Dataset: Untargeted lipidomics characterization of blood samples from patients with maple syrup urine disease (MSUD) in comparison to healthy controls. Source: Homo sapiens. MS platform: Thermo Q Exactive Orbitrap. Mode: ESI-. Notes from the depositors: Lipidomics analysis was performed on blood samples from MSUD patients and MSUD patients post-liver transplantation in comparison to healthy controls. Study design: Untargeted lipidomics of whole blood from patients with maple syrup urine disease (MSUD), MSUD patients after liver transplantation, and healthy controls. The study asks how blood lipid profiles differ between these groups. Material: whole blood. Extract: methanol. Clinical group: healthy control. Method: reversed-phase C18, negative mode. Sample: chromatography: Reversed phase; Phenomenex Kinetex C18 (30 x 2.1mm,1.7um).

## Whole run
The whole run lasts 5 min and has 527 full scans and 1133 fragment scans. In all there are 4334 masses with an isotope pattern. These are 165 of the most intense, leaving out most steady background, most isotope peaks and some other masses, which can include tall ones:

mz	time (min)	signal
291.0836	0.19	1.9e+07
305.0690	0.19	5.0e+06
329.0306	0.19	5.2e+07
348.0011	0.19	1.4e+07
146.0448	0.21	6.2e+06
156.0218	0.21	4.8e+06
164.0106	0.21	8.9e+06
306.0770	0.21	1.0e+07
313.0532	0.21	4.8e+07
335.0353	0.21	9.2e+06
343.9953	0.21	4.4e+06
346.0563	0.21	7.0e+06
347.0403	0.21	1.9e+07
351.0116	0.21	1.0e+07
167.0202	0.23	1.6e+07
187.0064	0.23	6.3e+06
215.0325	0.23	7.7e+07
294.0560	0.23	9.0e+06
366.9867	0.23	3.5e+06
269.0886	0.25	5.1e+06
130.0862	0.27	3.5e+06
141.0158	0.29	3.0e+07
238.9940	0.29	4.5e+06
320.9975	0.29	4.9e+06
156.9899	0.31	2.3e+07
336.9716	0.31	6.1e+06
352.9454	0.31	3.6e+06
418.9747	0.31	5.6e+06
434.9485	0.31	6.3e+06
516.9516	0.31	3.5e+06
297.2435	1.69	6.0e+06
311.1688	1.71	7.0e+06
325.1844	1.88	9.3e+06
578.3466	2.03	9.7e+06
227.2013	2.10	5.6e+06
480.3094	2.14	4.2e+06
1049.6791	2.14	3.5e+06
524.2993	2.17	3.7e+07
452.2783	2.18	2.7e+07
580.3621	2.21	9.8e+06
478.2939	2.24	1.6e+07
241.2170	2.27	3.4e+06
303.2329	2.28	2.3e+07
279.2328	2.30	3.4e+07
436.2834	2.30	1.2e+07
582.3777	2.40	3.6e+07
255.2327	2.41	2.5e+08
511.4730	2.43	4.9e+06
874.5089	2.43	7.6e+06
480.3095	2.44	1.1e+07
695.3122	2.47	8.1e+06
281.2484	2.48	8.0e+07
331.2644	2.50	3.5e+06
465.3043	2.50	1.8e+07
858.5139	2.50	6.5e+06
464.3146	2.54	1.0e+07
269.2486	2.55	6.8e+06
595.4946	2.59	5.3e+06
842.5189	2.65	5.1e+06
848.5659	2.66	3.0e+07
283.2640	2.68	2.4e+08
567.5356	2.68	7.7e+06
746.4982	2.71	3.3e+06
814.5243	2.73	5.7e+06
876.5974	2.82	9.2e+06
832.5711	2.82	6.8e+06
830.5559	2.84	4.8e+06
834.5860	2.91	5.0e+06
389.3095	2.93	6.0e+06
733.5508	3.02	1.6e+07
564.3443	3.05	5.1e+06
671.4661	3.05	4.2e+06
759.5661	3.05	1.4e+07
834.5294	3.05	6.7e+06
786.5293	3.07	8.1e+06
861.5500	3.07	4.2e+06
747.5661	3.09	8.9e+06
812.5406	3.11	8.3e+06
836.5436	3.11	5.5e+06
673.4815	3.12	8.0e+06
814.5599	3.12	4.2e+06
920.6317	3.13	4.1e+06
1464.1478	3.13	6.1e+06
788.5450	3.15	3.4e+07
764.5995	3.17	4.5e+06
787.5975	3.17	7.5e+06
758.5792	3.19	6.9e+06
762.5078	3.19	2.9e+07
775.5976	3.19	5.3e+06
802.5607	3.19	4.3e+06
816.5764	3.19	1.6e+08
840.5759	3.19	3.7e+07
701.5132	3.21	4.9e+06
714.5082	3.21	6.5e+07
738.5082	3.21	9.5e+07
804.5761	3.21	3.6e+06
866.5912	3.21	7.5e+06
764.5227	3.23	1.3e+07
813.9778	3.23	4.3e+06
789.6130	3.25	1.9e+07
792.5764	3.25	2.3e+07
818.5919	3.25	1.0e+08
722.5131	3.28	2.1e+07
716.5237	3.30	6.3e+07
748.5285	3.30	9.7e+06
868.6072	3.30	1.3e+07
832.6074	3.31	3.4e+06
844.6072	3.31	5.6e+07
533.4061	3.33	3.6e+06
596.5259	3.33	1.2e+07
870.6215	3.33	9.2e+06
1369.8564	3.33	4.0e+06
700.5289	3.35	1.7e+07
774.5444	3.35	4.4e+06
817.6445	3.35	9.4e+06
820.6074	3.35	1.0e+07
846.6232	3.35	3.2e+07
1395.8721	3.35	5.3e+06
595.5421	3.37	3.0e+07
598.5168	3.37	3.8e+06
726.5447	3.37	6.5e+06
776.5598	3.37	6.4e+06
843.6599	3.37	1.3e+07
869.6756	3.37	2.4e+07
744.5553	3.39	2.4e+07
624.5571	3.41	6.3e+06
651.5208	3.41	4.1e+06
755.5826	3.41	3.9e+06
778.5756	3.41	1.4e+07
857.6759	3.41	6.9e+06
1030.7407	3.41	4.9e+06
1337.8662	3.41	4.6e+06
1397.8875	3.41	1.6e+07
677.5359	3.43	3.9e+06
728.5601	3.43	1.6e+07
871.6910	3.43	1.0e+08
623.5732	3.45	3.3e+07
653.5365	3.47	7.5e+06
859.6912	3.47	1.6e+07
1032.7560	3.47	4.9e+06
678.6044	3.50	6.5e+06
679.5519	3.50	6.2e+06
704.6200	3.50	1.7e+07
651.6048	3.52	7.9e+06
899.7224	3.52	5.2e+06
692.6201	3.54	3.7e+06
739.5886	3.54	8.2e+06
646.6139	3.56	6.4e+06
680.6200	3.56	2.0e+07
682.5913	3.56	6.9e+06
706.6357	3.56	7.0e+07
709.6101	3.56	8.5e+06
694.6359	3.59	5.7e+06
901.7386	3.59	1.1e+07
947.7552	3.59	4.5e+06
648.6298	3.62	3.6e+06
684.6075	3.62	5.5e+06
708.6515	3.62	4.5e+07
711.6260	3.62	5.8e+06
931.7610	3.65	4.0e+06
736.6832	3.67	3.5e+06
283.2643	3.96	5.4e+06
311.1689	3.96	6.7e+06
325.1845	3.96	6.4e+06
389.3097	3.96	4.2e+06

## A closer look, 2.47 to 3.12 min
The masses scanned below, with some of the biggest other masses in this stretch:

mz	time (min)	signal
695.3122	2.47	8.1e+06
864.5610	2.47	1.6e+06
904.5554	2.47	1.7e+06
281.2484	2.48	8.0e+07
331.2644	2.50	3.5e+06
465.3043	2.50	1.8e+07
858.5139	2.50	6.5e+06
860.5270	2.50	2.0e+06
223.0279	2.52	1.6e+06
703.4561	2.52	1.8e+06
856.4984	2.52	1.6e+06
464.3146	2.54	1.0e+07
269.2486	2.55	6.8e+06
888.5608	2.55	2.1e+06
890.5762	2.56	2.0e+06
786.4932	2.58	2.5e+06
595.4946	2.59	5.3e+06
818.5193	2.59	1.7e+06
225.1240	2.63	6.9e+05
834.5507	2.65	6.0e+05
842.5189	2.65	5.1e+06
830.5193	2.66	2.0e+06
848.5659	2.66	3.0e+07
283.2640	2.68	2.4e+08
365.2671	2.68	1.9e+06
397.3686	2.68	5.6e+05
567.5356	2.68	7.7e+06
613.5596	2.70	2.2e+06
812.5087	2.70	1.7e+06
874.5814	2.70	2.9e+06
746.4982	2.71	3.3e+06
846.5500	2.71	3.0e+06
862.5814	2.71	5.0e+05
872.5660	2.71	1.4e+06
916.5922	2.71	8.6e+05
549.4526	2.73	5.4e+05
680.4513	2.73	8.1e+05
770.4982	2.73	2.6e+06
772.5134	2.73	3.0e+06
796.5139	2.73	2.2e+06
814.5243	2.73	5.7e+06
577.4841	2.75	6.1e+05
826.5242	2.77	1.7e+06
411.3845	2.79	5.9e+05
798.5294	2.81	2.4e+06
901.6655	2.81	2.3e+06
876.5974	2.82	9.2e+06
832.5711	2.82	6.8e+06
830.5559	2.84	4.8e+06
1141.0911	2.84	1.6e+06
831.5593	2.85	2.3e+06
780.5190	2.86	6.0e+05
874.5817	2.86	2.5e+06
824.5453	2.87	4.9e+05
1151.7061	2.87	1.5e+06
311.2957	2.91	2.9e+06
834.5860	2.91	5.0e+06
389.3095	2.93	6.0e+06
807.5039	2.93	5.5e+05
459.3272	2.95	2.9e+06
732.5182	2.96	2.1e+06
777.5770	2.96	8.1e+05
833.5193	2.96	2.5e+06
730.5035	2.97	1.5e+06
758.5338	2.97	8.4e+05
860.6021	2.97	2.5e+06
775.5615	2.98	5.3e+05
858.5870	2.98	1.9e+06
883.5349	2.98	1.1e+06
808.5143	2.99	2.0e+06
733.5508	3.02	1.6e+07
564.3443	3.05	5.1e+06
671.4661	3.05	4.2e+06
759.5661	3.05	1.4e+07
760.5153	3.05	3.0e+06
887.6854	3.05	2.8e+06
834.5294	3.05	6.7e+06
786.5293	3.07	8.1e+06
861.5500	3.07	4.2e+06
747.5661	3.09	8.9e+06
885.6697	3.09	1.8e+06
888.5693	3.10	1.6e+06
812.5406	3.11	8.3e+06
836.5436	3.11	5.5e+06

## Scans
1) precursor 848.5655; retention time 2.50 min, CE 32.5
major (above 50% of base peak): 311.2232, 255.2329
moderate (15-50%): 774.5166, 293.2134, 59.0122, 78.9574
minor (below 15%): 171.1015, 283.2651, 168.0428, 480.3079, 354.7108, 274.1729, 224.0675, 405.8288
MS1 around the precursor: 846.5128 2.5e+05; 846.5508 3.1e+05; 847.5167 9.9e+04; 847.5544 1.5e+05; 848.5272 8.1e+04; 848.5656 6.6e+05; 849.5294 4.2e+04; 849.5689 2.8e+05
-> The ion is C44H83NO12P-. (p = 0.99). Class: Glycerophospholipids.
Annotated peaks: 168.0428 = C4H11NO4P-; 171.1015 = C9H15O3-; 255.2329 = C16H31O2-; 293.2134 = C21H27N-•; 311.2232 = C18H31O4-; 480.3079 = C23H47NO7P-

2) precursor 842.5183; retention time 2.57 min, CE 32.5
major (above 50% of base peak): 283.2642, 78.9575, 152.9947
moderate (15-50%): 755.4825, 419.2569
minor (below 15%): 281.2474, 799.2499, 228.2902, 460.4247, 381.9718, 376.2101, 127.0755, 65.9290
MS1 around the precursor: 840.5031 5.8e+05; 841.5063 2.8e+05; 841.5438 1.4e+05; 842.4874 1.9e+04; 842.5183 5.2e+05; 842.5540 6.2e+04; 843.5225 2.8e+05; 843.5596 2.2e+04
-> The ion is C44H77NO12P-. (p = 0.98).
Annotated peaks: 127.0755 = C7H11O2-; 152.9947 = C3H6O5P-; 281.2474 = C18H33O2-; 283.2642 = C18H35O2-; 376.2101 = C14H35NO8P-; 419.2569 = C21H40O6P-

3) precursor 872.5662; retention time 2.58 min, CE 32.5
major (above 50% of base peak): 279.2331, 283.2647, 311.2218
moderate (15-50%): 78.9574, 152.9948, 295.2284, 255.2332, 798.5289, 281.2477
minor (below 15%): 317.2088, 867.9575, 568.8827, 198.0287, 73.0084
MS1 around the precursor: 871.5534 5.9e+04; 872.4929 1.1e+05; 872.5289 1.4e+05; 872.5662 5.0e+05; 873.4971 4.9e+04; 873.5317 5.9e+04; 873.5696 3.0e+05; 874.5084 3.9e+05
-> Probably PC 36:4;O2, C44H80NO10P, as [M+CH3COO]-. A better scan would help confirm this. (p = 0.73).
Annotated peaks: 152.9948 = C3H6O5P-; 255.2332 = C16H31O2-; 279.2331 = C18H31O2-; 281.2477 = C18H33O2-; 283.2647 = C18H35O2-; 295.2284 = C18H31O3-; 311.2218 = C18H31O4-; 798.5289 = C43H77NO10P- (loss of C3H6O2)

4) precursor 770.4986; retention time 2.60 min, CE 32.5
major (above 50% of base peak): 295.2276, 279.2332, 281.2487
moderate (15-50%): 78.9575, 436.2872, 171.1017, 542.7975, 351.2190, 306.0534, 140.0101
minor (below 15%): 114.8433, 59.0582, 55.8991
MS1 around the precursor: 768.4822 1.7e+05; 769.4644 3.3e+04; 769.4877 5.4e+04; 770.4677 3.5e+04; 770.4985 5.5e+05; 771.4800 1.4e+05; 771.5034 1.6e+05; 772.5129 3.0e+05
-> Best ion formula, uncertain: C41H73NO10P-. A better scan would help confirm this. (p = 0.74).
Annotated peaks: 171.1017 = C9H15O3-; 279.2332 = C18H31O2-; 281.2487 = C18H33O2-; 295.2276 = C18H31O3-; 306.0534 = C14H13NO5P-; 351.2190 = C23H29NO2-•

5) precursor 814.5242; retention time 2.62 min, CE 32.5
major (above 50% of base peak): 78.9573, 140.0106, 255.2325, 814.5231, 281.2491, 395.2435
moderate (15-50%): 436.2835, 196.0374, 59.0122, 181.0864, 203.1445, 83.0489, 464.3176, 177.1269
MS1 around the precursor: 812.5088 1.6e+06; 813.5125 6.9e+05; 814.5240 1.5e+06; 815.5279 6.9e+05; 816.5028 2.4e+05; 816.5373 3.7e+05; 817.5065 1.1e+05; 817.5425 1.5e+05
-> Best ion formula, uncertain: C43H77NO11P-. (p = 0.58).
Annotated peaks: 140.0106 = C6H4O4-•; 181.0864 = C10H13O3-; 196.0374 = C5H11NO5P-; 203.1445 = C14H19O-; 255.2325 = C16H31O2-; 281.2491 = C18H33O2-; 395.2435 = C22H35O6-; 436.2835 = C21H43NO6P-; 814.5231 = precursor

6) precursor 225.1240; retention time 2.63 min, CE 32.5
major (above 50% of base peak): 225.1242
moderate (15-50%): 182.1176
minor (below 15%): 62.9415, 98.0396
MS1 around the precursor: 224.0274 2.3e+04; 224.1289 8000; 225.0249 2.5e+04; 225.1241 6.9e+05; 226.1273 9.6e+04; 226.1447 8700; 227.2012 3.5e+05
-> Likely formula C11H18N2O3 ([M-H]-, ion C11H17N2O3-). (p = 0.92). Class: Diazines. A better scan would help confirm this.
Chance of each structure for C11H18N2O3 [M-H]-: 0.24 pentobarbital, CCCC(C)C1(CC)C(=O)NC(=O)NC1=O; 0.20 Amobarbital, CCC1(CCC(C)C)C(=O)N=C(O)NC1=O; 0.04 5-ethyl-5-pentan-3-yl-1,3-diazinane-2,4,6-trione, CCC(CC)C1(CC)C(=O)NC(=O)NC1=O; 0.03 5-ethyl-5-(2-methylbutyl)-1,3-diazinane-2,4,6-trione, CCC(C)CC1(CC)C(=O)NC(=O)NC1=O; 0.49 not listed
Annotated peaks: 182.1176 = C10H16NO2- (loss of HNCO); 225.1242 = precursor

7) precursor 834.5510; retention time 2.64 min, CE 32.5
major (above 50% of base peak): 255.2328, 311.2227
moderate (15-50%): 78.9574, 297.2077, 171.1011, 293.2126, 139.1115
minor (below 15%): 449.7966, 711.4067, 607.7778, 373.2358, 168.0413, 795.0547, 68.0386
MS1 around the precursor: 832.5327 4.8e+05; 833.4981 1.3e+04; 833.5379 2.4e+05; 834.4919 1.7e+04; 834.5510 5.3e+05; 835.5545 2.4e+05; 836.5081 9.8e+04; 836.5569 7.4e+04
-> Best ion formula, uncertain: C43H81NO12P-. (p = 0.76).
Annotated peaks: 255.2328 = C16H31O2-; 293.2126 = C18H29O3-; 311.2227 = C18H31O4-; 373.2358 = C16H38O7P-

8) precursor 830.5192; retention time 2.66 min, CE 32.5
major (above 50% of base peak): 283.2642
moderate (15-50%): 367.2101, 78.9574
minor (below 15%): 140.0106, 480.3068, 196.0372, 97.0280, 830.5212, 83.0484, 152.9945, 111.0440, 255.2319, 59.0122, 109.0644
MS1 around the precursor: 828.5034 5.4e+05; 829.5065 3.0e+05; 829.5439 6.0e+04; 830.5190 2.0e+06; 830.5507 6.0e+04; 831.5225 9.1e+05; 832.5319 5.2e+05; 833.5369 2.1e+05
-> [M-H]- of C43H78NO12P; a weak lead is CCC=CCC(O)C=CC1OC(O)CC(O)C1CC=CCCCC(=O)OC(COC(=O)CCCCCCCCCCCCCCCCC)COP(=O)(O)OCCN or something close to it. (p = 0.65).
Annotated peaks: 140.0106 = C6H4O4-•; 196.0372 = C5H11NO5P-; 255.2319 = C16H31O2-; 283.2642 = C18H35O2-; 830.5212 = precursor

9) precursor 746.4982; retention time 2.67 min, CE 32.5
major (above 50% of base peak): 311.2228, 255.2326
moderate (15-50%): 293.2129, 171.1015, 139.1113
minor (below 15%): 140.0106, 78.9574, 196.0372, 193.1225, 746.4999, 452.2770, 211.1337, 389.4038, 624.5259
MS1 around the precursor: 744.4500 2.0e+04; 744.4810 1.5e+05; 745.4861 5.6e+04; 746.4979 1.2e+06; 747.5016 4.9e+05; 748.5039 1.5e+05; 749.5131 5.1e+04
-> Likely formula C39H74NO10P ([M-H]-, ion C39H73NO10P-). (p = 0.99).
Annotated peaks: 140.0106 = C2H7NO4P-; 171.1015 = C9H15O3-; 193.1225 = C12H17O2-; 196.0372 = C5H11NO5P-; 211.1337 = C12H19O3-; 255.2326 = C16H31O2-; 311.2228 = C18H31O4-; 452.2770 = C21H43NO7P-; 746.4999 = precursor

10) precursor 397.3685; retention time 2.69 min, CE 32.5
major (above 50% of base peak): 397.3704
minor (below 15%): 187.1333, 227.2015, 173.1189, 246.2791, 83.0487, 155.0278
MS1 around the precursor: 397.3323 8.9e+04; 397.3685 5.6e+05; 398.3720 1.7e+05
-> Best ion formula, uncertain: C25H49O3-. (p = 0.62).
Annotated peaks: 173.1189 = C9H17O3-; 187.1333 = C10H19O3-; 227.2015 = C14H27O2-; 397.3704 = precursor

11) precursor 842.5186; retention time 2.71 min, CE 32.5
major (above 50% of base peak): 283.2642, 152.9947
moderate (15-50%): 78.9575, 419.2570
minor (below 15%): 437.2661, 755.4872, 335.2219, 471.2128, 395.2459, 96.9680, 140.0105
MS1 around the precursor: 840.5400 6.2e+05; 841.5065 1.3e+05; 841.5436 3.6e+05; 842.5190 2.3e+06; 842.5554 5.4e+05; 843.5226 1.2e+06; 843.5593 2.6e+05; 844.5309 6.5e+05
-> The ion is C44H77NO12P-. (p = 0.98).
Annotated peaks: 152.9947 = C3H6O5P-; 283.2642 = C18H35O2-; 335.2219 = C20H31O4-; 419.2570 = C21H40O6P-; 437.2661 = C21H42O7P-; 755.4872 = C41H72O10P- (loss of C3H5NO2)

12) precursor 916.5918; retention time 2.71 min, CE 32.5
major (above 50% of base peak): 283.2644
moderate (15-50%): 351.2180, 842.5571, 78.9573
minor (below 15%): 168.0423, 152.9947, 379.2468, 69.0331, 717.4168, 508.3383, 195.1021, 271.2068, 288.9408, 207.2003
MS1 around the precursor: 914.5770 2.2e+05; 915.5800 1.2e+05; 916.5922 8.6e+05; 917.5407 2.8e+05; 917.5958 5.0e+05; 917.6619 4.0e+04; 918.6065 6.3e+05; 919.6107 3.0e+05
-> Likely formula C46H84NO11P ([M+CH3COO]-, ion C48H87NO13P-). (p = 0.82).
Chance of each structure for C46H84NO11P [M+CH3COO]-: 0.17 CCCCCCCCCCCCCCCCCC(=O)OCC(COP(=O)([O-])OCC[N+](C)(C)C)OC(=O)CCCC=CCC1C2CC(OO2)C1C=CC(O)CCCCC; 0.04 CCCCCCCCCCCCCCCCCC(=O)OCC(COP(=O)([O-])OCC[N+](C)(C)C)OC(=O)CCCC=CCC1C(O)CC(=O)C1C=CC(O)CCCCC; 0.79 not listed
Annotated peaks: 152.9947 = C3H6O5P-; 168.0423 = C4H11NO4P-; 195.1021 = C11H15O3-; 271.2068 = C19H27O-; 283.2644 = C18H35O2-; 351.2180 = C20H31O5-

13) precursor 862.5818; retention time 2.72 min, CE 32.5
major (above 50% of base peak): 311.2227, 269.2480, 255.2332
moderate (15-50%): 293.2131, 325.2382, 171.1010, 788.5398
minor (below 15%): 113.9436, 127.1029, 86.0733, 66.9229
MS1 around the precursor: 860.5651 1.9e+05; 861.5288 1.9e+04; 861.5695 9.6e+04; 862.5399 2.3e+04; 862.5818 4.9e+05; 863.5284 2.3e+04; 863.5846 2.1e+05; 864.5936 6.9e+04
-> A weak lead: PC 36:2;O2, C44H84NO10P, [M+HCOO]-. (p = 0.53).
Annotated peaks: 255.2332 = C16H31O2-; 269.2480 = C17H33O2-; 311.2227 = C18H31O4-; 325.2382 = C19H33O4-

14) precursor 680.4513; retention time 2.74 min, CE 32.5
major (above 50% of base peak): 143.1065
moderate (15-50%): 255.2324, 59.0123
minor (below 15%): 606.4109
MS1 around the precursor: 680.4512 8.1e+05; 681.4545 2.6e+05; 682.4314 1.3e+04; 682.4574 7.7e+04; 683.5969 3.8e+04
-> The fragments point to phosphatidylcholine: PC 8:0_16:0, C32H64NO8P, [M+CH3COO]-.
Annotated peaks: 143.1065 = C8H15O2-; 255.2324 = C16H31O2-

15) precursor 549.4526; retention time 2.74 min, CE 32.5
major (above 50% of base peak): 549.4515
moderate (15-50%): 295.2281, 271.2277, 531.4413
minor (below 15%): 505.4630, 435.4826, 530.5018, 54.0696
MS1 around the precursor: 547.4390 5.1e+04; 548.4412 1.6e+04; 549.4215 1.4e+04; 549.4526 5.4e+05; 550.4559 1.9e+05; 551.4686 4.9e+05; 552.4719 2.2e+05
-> The ion is C34H61O5-. (p = 0.94).
Annotated peaks: 271.2277 = C16H31O3-; 295.2281 = C18H31O3-; 505.4630 = C33H61O3- (loss of CO2); 531.4413 = C34H59O4- (loss of H2O); 549.4515 = precursor

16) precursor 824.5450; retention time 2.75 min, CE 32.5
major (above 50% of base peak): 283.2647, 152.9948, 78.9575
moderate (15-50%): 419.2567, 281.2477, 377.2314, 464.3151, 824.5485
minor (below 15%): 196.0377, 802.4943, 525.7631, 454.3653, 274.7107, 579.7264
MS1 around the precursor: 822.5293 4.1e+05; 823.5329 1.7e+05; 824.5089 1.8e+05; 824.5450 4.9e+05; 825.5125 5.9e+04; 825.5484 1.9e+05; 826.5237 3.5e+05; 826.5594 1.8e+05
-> Best ion formula, uncertain: C45H79NO10P-. (p = 0.56). Class: Glycerophospholipids.
Annotated peaks: 152.9948 = C3H6O5P-; 196.0377 = C5H11NO5P-; 281.2477 = C18H33O2-; 283.2647 = C18H35O2-; 419.2567 = C21H40O6P-; 454.3653 = C23H53NO5P-; 464.3151 = C23H47NO6P-; 824.5485 = precursor

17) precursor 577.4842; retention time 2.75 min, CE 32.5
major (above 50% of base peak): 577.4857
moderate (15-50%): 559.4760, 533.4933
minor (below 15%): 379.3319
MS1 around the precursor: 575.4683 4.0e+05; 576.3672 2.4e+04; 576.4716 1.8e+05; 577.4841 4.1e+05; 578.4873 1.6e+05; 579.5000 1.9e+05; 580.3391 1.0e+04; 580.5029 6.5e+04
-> Best ion formula, uncertain: C36H65O5-.

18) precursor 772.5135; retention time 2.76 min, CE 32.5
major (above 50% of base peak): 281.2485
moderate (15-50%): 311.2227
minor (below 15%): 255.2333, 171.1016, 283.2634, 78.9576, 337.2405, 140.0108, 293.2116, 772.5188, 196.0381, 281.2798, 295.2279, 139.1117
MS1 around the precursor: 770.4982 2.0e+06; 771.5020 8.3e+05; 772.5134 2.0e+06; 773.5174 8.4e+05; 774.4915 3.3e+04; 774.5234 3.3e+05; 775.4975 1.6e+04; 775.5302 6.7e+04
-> [M-H]- of PE 36:3;O2, C41H76NO10P. (p = 0.94).
Annotated peaks: 139.1117 = C9H15O-; 140.0108 = C2H7NO4P-; 171.1016 = C9H15O3-; 196.0381 = C5H11NO5P-; 255.2333 = C16H31O2-; 281.2485 = C18H33O2-; 283.2634 = C18H35O2-; 293.2116 = C18H29O3-; 295.2279 = C18H31O3-; 311.2227 = C18H31O4-; 772.5188 = precursor

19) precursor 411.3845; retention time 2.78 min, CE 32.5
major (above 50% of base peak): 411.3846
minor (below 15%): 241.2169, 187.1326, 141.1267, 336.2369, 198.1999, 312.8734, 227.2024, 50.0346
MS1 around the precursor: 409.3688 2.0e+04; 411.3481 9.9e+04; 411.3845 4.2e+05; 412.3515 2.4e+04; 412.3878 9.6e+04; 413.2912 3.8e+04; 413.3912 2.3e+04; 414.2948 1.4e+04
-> Best ion formula, uncertain: C26H51O3-.

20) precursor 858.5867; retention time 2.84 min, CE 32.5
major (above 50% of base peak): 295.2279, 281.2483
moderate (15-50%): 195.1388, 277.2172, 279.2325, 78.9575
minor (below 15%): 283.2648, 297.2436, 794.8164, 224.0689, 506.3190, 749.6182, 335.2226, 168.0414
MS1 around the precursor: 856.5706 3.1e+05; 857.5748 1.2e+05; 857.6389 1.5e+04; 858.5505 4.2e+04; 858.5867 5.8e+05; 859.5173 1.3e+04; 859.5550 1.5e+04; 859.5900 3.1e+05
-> Likely formula C44H82NO9P ([M+CH3COO]-, ion C46H85NO11P-). (p = 0.91). Class: Glycerophospholipids.
Annotated peaks: 195.1388 = C12H19O2-; 224.0689 = C7H15NO5P-; 277.2172 = C18H29O2-; 279.2325 = C18H31O2-; 281.2483 = C18H33O2-; 283.2648 = C18H35O2-; 295.2279 = C18H31O3-; 297.2436 = C18H33O3-; 335.2226 = C20H31O4-

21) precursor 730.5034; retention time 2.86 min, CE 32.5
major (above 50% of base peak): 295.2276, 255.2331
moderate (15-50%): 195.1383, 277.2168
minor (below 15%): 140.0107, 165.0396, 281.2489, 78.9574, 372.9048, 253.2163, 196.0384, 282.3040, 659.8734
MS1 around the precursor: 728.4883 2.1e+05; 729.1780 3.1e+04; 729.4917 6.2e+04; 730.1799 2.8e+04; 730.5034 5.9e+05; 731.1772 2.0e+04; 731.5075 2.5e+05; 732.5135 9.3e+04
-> [M-H]- of PE 34:2;O, C39H74NO9P. (p = 0.98).
Annotated peaks: 140.0107 = C2H7NO4P-; 165.0396 = C5H9O6-; 195.1383 = C12H19O2-; 196.0384 = C5H11NO5P-; 253.2163 = C16H29O2-; 255.2331 = C16H31O2-; 277.2168 = C18H29O2-; 281.2489 = C18H33O2-; 295.2276 = C18H31O3-

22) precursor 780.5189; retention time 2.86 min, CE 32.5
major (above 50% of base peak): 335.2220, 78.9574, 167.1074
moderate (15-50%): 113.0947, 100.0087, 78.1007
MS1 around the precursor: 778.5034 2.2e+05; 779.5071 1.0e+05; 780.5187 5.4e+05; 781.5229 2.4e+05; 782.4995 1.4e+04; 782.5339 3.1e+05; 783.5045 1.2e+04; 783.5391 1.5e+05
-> Best ion formula, uncertain: C43H75NO9P-. This ion alone may not settle the call. (p = 0.71).
Annotated peaks: 167.1074 = C10H15O2-; 335.2220 = C20H31O4-

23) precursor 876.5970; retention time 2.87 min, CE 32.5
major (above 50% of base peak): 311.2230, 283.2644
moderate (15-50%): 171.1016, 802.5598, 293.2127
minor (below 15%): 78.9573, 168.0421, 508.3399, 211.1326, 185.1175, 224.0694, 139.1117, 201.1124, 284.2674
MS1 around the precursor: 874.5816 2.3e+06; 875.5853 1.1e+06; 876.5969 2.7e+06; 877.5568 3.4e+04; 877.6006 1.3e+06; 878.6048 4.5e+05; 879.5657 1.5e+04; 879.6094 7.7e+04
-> Likely formula C44H84NO10P ([M+CH3COO]-, ion C46H87NO12P-). (p = 0.93). Class: Glycerophospholipids.
Annotated peaks: 139.1117 = C9H15O-; 168.0421 = C4H11NO4P-; 171.1016 = C9H15O3-; 185.1175 = C10H17O3-; 201.1124 = C10H17O4-; 224.0694 = C7H15NO5P-; 283.2644 = C18H35O2-; 293.2127 = C18H29O3-; 311.2230 = C18H31O4-; 508.3399 = C25H51NO7P-; 802.5598 = C43H81NO10P- (loss of C3H6O2)

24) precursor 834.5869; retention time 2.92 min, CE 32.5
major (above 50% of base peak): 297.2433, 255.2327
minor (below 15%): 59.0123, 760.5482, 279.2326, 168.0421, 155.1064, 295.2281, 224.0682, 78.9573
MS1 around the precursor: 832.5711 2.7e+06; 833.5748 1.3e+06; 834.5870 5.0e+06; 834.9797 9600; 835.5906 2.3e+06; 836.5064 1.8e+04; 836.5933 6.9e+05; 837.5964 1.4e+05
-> Likely formula C42H82NO9P ([M+CH3COO]-, ion C44H85NO11P-). (p = 0.96).
Annotated peaks: 168.0421 = C4H11NO4P-; 255.2327 = C16H31O2-; 279.2326 = C18H31O2-; 295.2281 = C18H31O3-; 297.2433 = C18H33O3-; 760.5482 = C41H79NO9P- (loss of C3H6O2)

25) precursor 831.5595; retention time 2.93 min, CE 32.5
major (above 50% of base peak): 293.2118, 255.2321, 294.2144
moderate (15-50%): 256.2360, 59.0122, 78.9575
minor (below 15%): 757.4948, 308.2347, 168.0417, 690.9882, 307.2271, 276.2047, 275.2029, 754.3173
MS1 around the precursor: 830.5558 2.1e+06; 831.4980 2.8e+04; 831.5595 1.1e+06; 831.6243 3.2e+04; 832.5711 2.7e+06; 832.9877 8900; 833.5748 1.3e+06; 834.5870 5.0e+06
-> Best ion formula, uncertain: C44H81NO11P-. What was isolated is the M+1 isotope of that ion. (p = 0.68)

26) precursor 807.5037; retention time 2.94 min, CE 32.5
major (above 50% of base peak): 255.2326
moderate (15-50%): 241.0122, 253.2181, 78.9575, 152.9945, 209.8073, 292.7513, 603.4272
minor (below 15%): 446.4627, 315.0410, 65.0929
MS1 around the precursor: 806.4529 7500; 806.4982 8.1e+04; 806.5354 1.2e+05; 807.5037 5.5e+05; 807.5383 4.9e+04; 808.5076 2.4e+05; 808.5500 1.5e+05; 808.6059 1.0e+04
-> PI 16:0_16:1, C41H77O13P, [M-H]-; phosphatidylinositol by its class-specific fragments.
Annotated peaks: 241.0122 = C6H10O8P-; 255.2326 = C16H31O2-

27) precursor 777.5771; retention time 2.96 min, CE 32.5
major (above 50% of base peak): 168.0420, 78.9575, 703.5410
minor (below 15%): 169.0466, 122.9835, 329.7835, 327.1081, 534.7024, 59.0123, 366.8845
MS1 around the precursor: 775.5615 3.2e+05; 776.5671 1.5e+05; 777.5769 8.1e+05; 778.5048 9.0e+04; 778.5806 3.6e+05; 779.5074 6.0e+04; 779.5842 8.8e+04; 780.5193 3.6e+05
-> Likely formula C39H79N2O7P ([M+CH3COO]-, ion C41H82N2O9P-).

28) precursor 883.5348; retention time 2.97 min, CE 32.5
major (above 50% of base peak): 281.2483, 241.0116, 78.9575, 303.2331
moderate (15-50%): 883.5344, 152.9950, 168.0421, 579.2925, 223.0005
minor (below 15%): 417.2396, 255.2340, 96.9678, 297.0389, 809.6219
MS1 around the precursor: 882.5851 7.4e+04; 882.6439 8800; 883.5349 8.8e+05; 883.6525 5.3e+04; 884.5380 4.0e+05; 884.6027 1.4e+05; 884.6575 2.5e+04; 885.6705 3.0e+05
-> [M-H]- of PI 18:1_20:4, C47H81O13P (rule-based lipid annotation).
Annotated peaks: 152.9950 = C3H6O5P-; 168.0421 = C8H8O4-•; 223.0005 = C6H8O7P-; 241.0116 = C6H10O8P-; 281.2483 = C18H33O2-; 303.2331 = C20H31O2-; 417.2396 = C21H38O6P-; 579.2925 = C27H48O11P-; 883.5344 = precursor

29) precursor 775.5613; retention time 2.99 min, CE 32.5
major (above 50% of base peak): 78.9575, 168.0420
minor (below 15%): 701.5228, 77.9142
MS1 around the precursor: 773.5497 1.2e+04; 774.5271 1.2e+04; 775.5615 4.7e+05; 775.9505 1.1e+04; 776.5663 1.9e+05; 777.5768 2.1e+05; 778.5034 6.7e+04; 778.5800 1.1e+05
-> The ion is C41H80N2O9P-. (p = 0.98).
Annotated peaks: 168.0420 = C4H11NO4P-; 701.5228 = C38H74N2O7P- (loss of C3H6O2)

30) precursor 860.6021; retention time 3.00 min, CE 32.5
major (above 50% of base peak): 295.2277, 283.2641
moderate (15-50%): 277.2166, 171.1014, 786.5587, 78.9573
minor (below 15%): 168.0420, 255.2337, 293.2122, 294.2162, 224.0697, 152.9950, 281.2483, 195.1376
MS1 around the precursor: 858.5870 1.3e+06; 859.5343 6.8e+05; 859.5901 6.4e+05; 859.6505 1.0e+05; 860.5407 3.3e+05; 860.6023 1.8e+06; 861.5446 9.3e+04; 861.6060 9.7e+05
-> Likely formula C44H84NO9P ([M+CH3COO]-, ion C46H87NO11P-). (p = 0.91).
Annotated peaks: 152.9950 = C3H6O5P-; 168.0420 = C4H11NO4P-; 224.0697 = C7H15NO5P-; 277.2166 = C18H29O2-; 281.2483 = C18H33O2-; 283.2641 = C18H35O2-; 293.2122 = C18H29O3-; 295.2277 = C18H31O3-

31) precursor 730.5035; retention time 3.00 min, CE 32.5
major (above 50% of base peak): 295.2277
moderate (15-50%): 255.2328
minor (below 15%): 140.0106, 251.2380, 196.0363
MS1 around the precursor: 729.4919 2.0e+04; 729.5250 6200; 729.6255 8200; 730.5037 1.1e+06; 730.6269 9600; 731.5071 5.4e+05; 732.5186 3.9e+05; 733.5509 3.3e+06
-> [M-H]- of PE 34:2;O, C39H74NO9P. (p = 0.99).
Annotated peaks: 140.0106 = C2H7NO4P-; 255.2328 = C16H31O2-; 295.2277 = C18H31O3-

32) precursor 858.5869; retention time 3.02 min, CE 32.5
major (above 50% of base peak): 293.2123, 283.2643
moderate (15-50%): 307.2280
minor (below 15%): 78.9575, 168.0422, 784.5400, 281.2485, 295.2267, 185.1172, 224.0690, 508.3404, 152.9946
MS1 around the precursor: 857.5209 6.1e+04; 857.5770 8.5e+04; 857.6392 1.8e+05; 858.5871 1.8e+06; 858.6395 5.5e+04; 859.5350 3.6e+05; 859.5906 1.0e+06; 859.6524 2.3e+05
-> [M+CH3COO]- of PC 36:3;O, C44H82NO9P. (p = 0.91).
Annotated peaks: 168.0422 = C4H11NO4P-; 185.1172 = C10H17O3-; 224.0690 = C7H15NO5P-; 281.2485 = C18H33O2-; 283.2643 = C18H35O2-; 293.2123 = C18H29O3-; 295.2267 = C18H31O3-; 307.2280 = C19H31O3-; 508.3404 = C25H51NO7P-

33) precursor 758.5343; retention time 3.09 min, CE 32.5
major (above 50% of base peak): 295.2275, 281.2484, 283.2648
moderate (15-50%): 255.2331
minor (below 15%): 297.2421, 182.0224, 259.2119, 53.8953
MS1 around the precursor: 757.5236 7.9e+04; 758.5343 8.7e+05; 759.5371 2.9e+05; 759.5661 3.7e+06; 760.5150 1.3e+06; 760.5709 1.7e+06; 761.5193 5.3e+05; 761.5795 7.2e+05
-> Probably PE 36:2;O, C41H78NO9P, as [M-H]-. (p = 0.88).
Annotated peaks: 182.0224 = C4H9NO5P-; 255.2331 = C16H31O2-; 281.2484 = C18H33O2-; 283.2648 = C18H35O2-; 295.2275 = C18H31O3-; 297.2421 = C18H33O3-

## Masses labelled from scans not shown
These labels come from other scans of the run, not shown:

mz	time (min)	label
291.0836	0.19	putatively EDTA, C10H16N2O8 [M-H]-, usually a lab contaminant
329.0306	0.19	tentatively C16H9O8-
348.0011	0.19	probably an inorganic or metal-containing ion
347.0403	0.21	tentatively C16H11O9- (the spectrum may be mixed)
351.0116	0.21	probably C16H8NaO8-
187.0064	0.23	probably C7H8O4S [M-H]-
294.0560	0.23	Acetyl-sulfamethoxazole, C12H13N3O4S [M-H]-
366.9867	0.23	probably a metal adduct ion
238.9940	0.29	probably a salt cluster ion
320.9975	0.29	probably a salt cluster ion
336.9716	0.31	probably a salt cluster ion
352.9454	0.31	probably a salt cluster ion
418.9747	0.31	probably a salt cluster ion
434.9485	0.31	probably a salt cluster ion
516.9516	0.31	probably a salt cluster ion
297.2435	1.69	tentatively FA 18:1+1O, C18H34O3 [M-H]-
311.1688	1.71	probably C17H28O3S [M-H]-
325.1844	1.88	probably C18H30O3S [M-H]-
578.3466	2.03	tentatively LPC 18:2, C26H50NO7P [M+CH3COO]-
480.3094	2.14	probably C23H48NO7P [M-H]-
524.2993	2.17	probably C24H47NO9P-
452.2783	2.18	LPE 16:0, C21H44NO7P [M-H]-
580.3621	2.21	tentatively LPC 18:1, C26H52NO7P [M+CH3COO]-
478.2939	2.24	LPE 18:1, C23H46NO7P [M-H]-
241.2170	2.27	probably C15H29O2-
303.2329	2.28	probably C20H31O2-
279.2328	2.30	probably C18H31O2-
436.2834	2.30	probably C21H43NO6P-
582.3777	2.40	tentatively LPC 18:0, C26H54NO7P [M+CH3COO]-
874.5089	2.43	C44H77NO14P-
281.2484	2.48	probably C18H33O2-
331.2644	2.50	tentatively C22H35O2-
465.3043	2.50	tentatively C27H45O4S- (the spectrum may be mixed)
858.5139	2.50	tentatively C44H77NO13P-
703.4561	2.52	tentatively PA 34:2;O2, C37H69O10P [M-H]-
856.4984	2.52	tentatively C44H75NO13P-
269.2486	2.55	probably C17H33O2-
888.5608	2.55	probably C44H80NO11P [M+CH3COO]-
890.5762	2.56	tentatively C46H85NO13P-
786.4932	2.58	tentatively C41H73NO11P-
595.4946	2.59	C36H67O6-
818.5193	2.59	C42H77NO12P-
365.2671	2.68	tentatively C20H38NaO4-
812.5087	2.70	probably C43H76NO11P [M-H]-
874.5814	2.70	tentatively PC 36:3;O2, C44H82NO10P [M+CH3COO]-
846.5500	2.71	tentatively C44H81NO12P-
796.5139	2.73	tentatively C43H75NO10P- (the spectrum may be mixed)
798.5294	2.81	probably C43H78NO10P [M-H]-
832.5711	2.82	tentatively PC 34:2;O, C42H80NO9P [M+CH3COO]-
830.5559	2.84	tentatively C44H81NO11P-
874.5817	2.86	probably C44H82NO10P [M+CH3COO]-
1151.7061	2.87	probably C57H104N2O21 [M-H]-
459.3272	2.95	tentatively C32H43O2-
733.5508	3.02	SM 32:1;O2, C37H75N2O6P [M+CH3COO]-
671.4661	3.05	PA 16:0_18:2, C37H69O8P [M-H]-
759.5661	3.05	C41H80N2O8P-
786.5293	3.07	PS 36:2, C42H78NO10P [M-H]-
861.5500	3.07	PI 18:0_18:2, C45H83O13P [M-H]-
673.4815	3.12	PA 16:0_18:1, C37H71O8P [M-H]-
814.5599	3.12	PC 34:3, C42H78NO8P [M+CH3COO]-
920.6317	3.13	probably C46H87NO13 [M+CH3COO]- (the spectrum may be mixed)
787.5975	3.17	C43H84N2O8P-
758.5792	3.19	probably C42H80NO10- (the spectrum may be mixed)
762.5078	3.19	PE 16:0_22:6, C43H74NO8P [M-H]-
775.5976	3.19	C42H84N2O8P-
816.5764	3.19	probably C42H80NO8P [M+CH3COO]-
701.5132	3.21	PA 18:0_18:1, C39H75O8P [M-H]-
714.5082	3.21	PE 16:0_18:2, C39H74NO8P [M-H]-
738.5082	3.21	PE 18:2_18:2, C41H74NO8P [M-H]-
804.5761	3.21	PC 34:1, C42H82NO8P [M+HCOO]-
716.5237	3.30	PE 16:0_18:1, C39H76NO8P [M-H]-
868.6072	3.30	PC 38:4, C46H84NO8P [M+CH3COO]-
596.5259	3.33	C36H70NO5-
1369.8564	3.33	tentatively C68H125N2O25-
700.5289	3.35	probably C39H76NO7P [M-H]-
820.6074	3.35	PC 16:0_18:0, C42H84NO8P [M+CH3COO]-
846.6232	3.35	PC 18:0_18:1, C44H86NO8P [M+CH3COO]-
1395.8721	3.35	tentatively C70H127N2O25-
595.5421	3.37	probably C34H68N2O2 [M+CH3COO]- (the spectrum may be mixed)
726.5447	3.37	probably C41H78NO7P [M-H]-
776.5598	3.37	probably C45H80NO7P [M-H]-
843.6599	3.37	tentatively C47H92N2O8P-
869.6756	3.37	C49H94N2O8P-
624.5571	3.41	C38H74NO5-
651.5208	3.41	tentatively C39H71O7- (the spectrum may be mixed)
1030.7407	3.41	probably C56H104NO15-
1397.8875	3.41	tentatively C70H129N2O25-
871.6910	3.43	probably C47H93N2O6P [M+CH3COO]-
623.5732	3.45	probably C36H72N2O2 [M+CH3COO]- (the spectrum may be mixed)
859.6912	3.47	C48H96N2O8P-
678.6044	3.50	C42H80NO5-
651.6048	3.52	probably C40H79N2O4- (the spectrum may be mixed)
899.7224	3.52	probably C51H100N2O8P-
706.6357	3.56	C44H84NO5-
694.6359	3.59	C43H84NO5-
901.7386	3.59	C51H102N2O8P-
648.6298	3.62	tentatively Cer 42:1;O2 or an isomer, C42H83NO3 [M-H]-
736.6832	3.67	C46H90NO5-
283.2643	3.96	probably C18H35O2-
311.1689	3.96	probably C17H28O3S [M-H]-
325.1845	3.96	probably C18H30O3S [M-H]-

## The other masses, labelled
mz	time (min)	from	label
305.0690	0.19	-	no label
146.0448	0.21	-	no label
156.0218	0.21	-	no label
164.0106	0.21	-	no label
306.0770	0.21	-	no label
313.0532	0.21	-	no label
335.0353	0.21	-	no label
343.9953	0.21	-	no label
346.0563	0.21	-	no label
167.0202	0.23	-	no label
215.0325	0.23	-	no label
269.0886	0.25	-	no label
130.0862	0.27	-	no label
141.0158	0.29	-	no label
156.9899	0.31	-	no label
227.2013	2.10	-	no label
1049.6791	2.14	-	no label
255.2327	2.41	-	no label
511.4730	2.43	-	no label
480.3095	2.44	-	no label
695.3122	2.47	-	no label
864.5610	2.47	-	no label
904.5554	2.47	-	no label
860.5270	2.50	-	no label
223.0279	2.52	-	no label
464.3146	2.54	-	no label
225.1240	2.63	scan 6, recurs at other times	probably C11H18N2O3 [M-H]- (perhaps background, or a peak's tail)
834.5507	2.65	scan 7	tentatively C43H81NO12P-
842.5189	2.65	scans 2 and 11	C44H77NO12P-
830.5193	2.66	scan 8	tentatively CCC=CCC(O)C=CC1OC(O)CC(O)C1CC=CCCCC(=O)OC(COC(=O)CCCCCCCCCCCCCCCCC)COP(=O)(O)OCCN or an isomer, C43H78NO12P [M-H]-
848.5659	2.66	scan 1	C44H83NO12P-
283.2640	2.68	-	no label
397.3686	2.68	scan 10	tentatively C25H49O3-
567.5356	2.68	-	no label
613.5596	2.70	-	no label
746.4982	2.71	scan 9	probably C39H74NO10P [M-H]-
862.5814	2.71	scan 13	tentatively PC 36:2;O2, C44H84NO10P [M+HCOO]-
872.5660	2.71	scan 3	likely PC 36:4;O2, C44H80NO10P [M+CH3COO]-
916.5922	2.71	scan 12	probably C46H84NO11P [M+CH3COO]-
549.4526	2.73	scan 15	C34H61O5-
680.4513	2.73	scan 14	PC 8:0_16:0, C32H64NO8P [M+CH3COO]-
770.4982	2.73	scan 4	tentatively C41H73NO10P-
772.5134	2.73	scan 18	PE 36:3;O2, C41H76NO10P [M-H]-
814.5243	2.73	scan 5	tentatively C43H77NO11P-
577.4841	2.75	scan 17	tentatively C36H65O5-
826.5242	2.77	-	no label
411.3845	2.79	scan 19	tentatively C26H51O3-
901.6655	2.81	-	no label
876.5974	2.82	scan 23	probably C44H84NO10P [M+CH3COO]-
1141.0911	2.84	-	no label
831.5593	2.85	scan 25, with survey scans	probably an isotope peak of 830.5559
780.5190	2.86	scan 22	tentatively C43H75NO9P-
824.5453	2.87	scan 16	tentatively C45H79NO10P-
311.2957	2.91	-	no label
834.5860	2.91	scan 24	probably C42H82NO9P [M+CH3COO]-
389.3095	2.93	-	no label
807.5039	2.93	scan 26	PI 16:0_16:1, C41H77O13P [M-H]-
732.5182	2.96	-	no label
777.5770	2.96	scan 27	probably C39H79N2O7P [M+CH3COO]-
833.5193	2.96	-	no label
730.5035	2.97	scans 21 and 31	PE 34:2;O, C39H74NO9P [M-H]-
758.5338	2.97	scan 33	likely PE 36:2;O, C41H78NO9P [M-H]-
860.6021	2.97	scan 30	probably C44H84NO9P [M+CH3COO]-
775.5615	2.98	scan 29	C41H80N2O9P-
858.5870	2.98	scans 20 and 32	PC 36:3;O, C44H82NO9P [M+CH3COO]-
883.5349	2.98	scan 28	PI 18:1_20:4, C47H81O13P [M-H]-
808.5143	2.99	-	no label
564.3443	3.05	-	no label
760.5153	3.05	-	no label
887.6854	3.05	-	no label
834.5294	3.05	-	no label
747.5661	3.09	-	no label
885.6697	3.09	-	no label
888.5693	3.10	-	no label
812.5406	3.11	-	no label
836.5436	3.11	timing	probably [M-H+CH3COONa]- of the molecule that gives 814.5599 (PC 34:3)
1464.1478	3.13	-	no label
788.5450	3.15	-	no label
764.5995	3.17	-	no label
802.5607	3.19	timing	probably [M+HCOO]- of the molecule that gives 816.5764 (C42H80NO8P)
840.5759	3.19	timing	probably [M-H+CH3COONa]- of the molecule that gives 804.5761 (PC 34:1)
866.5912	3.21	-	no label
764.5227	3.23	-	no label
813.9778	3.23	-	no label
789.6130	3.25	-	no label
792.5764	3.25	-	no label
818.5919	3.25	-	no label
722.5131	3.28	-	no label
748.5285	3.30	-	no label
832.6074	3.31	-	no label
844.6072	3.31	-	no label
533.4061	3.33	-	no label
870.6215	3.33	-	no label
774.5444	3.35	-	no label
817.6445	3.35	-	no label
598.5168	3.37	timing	probably [M+NO3]- of the molecule that gives 595.5421 (C34H68N2O2)
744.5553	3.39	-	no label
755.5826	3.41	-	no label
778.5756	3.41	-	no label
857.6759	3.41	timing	probably [M+HCOO]- of the molecule that gives 871.6910 (C47H93N2O6P)
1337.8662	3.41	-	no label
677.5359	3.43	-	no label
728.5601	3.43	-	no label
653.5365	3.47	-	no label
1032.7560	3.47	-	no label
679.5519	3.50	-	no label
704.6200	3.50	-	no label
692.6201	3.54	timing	probably [M+HCOO]- of the molecule that gives 706.6357 (C42H81NO3)
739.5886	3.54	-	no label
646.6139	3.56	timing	probably [M-H]- of the molecule that gives 706.6357 (C42H81NO3)
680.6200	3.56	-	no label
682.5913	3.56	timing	probably [M+Cl]- of the molecule that gives 706.6357 (C42H81NO3)
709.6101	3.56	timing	probably [M+NO3]- of the molecule that gives 706.6357 (C42H81NO3)
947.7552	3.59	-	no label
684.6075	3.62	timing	probably [M+Cl]- of the molecule that gives 648.6298 (tentatively Cer 42:1;O2 or an isomer)
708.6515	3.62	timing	probably [M+CH3COO]- of the molecule that gives 648.6298 (tentatively Cer 42:1;O2 or an isomer)
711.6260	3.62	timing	probably [M+NO3]- of the molecule that gives 648.6298 (tentatively Cer 42:1;O2 or an isomer)
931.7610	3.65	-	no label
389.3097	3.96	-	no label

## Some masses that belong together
- At 3.12 min, 2 masses probably come from one molecule, PC 34:3 (C42H78NO8P): 814.5599 [M+CH3COO]- and 836.5436 [M-H+CH3COONa]-.
- At 3.19 min, 2 masses probably come from one molecule, C42H80NO8P: 816.5764 [M+CH3COO]- and 802.5607 [M+HCOO]-.
- At 3.21 min, 2 masses probably come from one molecule, PC 34:1 (C42H82NO8P): 804.5761 [M+HCOO]- and 840.5759 [M-H+CH3COONa]-.
- At 3.37 min, 2 masses probably come from one molecule, C34H68N2O2: 595.5421 [M+CH3COO]- and 598.5168 [M+NO3]-.
- At 3.43 min, 2 masses probably come from one molecule, C47H93N2O6P: 871.6910 [M+CH3COO]- and 857.6759 [M+HCOO]-.
- At 3.56 min, 5 masses probably come from one molecule, C42H81NO3: 706.6357 [M+CH3COO]-, 646.6139 [M-H]-, 692.6201 [M+HCOO]-, 682.5913 [M+Cl]- and 709.6101 [M+NO3]-.
- At 3.62 min, 4 masses probably come from one molecule, tentatively Cer 42:1;O2 or an isomer (C42H83NO3): 648.6298 [M-H]-, 708.6515 [M+CH3COO]-, 684.6075 [M+Cl]- and 711.6260 [M+NO3]-.